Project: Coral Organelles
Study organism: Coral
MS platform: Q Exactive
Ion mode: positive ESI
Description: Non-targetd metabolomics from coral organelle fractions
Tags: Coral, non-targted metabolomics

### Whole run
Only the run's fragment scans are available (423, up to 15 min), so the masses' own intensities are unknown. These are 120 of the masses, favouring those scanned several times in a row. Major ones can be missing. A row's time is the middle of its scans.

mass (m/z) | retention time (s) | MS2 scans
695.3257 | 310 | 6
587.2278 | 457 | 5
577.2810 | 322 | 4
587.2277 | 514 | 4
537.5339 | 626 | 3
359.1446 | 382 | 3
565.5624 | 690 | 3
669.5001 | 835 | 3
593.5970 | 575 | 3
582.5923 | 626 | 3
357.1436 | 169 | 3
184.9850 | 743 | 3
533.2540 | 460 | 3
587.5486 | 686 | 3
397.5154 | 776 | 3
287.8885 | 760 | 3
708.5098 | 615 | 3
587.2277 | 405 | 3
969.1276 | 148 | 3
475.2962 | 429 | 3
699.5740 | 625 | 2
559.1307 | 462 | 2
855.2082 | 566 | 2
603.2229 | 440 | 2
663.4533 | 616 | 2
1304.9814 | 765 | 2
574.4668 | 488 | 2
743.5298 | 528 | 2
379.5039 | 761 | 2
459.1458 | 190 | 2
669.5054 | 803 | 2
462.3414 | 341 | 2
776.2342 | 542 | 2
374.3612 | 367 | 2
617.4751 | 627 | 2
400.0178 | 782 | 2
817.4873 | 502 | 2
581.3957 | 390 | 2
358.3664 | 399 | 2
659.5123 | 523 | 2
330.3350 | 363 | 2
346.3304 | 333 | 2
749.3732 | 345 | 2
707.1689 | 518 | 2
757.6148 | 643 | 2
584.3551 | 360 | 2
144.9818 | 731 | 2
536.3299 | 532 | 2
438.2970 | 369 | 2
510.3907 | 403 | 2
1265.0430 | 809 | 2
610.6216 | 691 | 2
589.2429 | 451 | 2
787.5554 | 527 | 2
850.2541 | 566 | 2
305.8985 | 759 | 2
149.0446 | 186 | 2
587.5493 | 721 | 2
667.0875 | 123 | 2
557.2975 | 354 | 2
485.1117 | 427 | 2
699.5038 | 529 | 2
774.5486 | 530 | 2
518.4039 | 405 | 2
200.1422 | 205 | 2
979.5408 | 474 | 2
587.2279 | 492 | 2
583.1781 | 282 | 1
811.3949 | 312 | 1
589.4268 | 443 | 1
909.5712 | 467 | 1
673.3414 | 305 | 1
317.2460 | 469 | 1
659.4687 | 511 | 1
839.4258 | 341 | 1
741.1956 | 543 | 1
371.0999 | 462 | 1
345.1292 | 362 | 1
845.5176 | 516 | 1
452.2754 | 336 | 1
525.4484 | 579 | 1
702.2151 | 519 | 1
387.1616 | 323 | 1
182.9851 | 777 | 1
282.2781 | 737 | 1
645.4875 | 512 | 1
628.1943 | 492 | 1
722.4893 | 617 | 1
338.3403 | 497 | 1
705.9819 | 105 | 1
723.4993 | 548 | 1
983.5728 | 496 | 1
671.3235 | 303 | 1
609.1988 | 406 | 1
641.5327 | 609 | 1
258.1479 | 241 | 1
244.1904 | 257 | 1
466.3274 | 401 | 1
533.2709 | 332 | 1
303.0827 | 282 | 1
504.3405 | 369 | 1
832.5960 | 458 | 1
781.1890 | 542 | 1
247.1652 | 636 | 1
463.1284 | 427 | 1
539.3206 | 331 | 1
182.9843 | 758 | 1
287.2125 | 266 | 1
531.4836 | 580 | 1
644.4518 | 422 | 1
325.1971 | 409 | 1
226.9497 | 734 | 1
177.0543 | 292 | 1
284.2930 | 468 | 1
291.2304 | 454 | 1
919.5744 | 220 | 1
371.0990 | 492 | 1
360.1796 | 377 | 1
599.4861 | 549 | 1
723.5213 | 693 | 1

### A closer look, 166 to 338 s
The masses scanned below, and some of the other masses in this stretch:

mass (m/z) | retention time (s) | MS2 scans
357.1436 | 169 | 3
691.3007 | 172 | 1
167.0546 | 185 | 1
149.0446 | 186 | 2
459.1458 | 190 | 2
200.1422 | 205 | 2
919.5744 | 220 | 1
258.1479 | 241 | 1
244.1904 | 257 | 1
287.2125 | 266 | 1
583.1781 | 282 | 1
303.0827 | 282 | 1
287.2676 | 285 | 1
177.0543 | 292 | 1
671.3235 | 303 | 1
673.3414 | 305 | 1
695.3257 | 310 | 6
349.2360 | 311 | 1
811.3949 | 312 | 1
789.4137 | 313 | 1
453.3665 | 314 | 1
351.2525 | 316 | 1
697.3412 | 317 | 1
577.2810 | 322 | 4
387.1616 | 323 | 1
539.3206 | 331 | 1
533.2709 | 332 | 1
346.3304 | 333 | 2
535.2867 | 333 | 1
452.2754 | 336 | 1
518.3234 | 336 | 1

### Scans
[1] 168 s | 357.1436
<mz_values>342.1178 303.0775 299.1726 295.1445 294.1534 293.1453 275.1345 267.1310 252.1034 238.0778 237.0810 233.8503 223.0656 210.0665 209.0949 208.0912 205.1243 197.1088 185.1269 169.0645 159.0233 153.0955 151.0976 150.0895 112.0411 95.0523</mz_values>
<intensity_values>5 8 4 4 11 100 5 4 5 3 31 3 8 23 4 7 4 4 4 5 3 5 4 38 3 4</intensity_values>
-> Best ion formula, uncertain: C14H26N2NaO5S+.

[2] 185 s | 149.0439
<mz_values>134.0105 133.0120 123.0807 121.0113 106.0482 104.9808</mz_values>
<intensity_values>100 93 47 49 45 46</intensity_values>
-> Best ion formula, uncertain: C5H9O5+. A better scan would help confirm this. Some main peaks are unassigned, so the spectrum may be mixed.

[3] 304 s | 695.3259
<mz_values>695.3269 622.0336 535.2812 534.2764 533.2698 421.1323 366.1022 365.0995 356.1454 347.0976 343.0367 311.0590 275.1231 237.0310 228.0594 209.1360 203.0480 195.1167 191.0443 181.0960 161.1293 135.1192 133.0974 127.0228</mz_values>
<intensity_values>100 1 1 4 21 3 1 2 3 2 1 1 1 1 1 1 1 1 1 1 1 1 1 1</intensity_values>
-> Best ion formula, uncertain: C33H52NaO14+. A better scan would help confirm this.

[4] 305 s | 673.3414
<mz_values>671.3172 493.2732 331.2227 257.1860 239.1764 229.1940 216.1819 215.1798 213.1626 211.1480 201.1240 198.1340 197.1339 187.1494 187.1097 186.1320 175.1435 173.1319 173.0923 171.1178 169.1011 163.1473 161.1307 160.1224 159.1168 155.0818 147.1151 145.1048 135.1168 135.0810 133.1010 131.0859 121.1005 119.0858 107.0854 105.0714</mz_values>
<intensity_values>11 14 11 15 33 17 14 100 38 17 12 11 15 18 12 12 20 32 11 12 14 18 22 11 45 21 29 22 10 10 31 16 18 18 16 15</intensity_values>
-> Best ion formula, uncertain: C33H53O14+. Another ion of the same compound would help confirm this.

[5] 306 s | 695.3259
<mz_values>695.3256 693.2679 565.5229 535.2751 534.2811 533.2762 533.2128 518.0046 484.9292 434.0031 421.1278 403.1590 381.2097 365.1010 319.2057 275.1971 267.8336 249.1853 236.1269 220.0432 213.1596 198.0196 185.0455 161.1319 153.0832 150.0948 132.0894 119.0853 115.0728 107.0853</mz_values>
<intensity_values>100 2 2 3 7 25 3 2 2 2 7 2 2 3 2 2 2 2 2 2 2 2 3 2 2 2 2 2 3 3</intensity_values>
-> Ion formula C33H52NaO14+; adduct and structure open. A better scan would help confirm this.
Fragment ions:
- 107.0853 C8H11+
- 119.0853 C9H11+
- 161.1319 C12H17+
- 185.0455 C8H9O5+
- 249.1853 C16H25O2+
- 319.2057 C23H27O+
- 533.2762 C29H41O9+
- 535.2751 C25H43O12+
- 695.3256 C33H52NaO14+ (precursor)

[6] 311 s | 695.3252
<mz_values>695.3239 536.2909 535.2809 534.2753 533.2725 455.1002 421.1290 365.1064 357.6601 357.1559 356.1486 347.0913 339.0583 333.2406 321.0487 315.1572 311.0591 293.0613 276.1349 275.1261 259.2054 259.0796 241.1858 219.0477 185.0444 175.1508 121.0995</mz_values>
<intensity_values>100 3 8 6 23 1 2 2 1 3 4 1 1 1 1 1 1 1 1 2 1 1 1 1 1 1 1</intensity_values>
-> Best ion formula, uncertain: C33H52NaO14+. A better scan would help confirm this.
Fragment ions:
- 185.0444 C8H9O5+
- 259.0796 C9H16NaO7+
- 259.2054 C18H27O+
- 275.1261 C14H20NaO4+
- 347.0913 C21H15O5+
- 357.1559 C17H25O8+
- 365.1064 C12H22NaO11+
- 533.2725 C27H42NaO9+
- 695.3239 C33H52NaO14+ (precursor)

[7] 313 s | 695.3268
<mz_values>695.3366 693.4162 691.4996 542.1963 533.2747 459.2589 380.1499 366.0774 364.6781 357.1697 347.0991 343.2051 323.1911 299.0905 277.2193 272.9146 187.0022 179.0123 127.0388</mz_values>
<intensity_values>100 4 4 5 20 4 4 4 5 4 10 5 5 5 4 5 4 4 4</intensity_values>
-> Losses from the precursor: C6H10O5 to 533.2747. Fragments with one fitting formula: 127.0388 C6H7O3+.

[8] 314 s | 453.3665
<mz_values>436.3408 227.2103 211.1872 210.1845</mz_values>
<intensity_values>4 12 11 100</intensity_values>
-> Best ion formula, uncertain: C26H49N2O4+.
Fragment ions:
- 210.1845 C13H24NO+

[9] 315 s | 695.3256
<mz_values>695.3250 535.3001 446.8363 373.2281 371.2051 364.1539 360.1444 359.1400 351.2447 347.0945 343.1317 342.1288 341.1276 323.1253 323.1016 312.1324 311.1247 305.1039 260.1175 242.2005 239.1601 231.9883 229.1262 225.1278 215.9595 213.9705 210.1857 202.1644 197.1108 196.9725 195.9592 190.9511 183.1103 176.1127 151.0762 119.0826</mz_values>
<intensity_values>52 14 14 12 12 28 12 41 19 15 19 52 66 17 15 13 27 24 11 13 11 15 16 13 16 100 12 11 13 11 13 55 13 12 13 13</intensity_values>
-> Ion formula C33H52NaO14+; adduct and structure open. A better scan would help confirm this.

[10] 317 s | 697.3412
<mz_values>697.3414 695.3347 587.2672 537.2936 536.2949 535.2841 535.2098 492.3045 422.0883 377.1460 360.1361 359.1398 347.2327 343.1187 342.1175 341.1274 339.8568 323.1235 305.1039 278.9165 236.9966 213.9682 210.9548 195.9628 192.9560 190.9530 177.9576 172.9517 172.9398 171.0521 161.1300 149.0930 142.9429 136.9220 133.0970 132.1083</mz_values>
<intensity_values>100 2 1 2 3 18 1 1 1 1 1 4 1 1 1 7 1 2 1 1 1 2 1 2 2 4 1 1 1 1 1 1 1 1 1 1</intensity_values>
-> Best ion formula, uncertain: C33H54NaO14+. A better scan would help confirm this.

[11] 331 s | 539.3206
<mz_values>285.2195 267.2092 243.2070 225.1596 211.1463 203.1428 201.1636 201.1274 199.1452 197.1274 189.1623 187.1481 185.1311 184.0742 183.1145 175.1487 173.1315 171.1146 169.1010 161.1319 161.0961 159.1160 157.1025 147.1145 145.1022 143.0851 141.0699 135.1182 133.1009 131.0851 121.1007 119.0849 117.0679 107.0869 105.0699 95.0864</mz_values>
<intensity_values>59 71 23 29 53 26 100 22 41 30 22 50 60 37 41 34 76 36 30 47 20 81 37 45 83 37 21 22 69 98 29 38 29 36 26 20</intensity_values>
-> Fragments with one fitting formula: 169.1010 C13H13+, 143.0851 C11H11+, 141.0699 C11H9+, 133.1009 C10H13+, 131.0851 C10H11+, 121.1007 C9H13+, 105.0699 C8H9+.

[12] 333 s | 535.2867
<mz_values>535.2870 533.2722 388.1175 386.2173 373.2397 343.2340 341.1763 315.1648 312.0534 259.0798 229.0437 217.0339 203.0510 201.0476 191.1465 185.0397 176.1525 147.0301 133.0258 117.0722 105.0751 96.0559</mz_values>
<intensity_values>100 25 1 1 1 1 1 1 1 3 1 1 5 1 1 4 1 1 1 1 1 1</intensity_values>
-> Best ion formula, uncertain: C27H44NaO9+. A better scan would help confirm this.

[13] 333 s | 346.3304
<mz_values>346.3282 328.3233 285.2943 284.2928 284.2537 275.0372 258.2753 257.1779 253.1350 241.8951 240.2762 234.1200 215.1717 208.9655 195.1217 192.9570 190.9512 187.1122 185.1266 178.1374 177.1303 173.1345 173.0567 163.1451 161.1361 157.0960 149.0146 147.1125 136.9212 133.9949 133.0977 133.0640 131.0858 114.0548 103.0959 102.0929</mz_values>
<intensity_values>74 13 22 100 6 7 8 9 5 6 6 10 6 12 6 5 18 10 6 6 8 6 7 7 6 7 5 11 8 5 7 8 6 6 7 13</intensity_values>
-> Fragments with one fitting formula: 133.0977 C5H13N2O2+, 131.0858 C10H11+, 114.0548 C5H8NO2+.

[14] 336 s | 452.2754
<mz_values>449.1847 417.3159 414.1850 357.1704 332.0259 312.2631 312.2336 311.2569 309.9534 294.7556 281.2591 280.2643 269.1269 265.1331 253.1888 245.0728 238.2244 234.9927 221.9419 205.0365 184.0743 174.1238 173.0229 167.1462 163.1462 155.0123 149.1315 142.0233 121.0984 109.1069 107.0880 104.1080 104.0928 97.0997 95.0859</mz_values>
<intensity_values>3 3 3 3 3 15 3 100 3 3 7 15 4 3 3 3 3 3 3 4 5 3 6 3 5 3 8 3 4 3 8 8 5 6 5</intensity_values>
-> Ion formula C21H43NO7P+; adduct and structure open. A better scan would help confirm this.

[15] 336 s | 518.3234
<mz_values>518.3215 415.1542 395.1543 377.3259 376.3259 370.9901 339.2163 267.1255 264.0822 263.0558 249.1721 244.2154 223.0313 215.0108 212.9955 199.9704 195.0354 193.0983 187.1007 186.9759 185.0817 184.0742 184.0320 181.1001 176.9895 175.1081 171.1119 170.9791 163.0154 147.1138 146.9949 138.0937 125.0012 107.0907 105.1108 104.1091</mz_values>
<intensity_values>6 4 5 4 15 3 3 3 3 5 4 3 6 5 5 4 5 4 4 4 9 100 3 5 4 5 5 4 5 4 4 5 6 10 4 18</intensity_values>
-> Tentatively the lipid LPC 18:3 (C26H48NO7P, [M+H]+).
Fragment ions:
- 163.0154 C5H8O4P+
- 184.0742 C5H15NO4P+
- 185.0817 C9H13O4+
- 212.9955 C8H6O5P+
- 215.0108 C8H8O5P+
- 518.3215 C26H49NO7P+ (precursor)

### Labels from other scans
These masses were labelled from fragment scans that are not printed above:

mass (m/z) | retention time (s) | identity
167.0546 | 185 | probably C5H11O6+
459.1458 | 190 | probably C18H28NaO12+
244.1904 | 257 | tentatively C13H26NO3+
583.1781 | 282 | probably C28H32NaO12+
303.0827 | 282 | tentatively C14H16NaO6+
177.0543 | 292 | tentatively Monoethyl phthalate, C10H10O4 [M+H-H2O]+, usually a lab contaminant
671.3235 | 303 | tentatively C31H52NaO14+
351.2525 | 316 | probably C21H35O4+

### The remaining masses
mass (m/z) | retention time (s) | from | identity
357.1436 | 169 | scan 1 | tentatively C14H26N2NaO5S+
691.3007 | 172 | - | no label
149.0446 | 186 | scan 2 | tentatively C5H9O5+ (the spectrum may be mixed)
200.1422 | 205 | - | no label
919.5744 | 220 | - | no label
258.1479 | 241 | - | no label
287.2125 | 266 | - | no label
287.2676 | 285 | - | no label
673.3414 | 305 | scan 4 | tentatively C33H53O14+
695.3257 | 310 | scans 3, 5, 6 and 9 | tentatively C33H52NaO14+
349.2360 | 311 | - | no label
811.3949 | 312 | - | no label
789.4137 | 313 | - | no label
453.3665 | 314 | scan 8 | tentatively C26H49N2O4+
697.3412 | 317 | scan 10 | tentatively C33H54NaO14+
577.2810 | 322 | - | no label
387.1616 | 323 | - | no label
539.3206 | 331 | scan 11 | no label
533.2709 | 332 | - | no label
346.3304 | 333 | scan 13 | no label
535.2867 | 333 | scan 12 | tentatively C27H44NaO9+
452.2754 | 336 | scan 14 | probably C21H43NO7P+
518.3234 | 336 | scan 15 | tentatively LPC 18:3, C26H48NO7P [M+H]+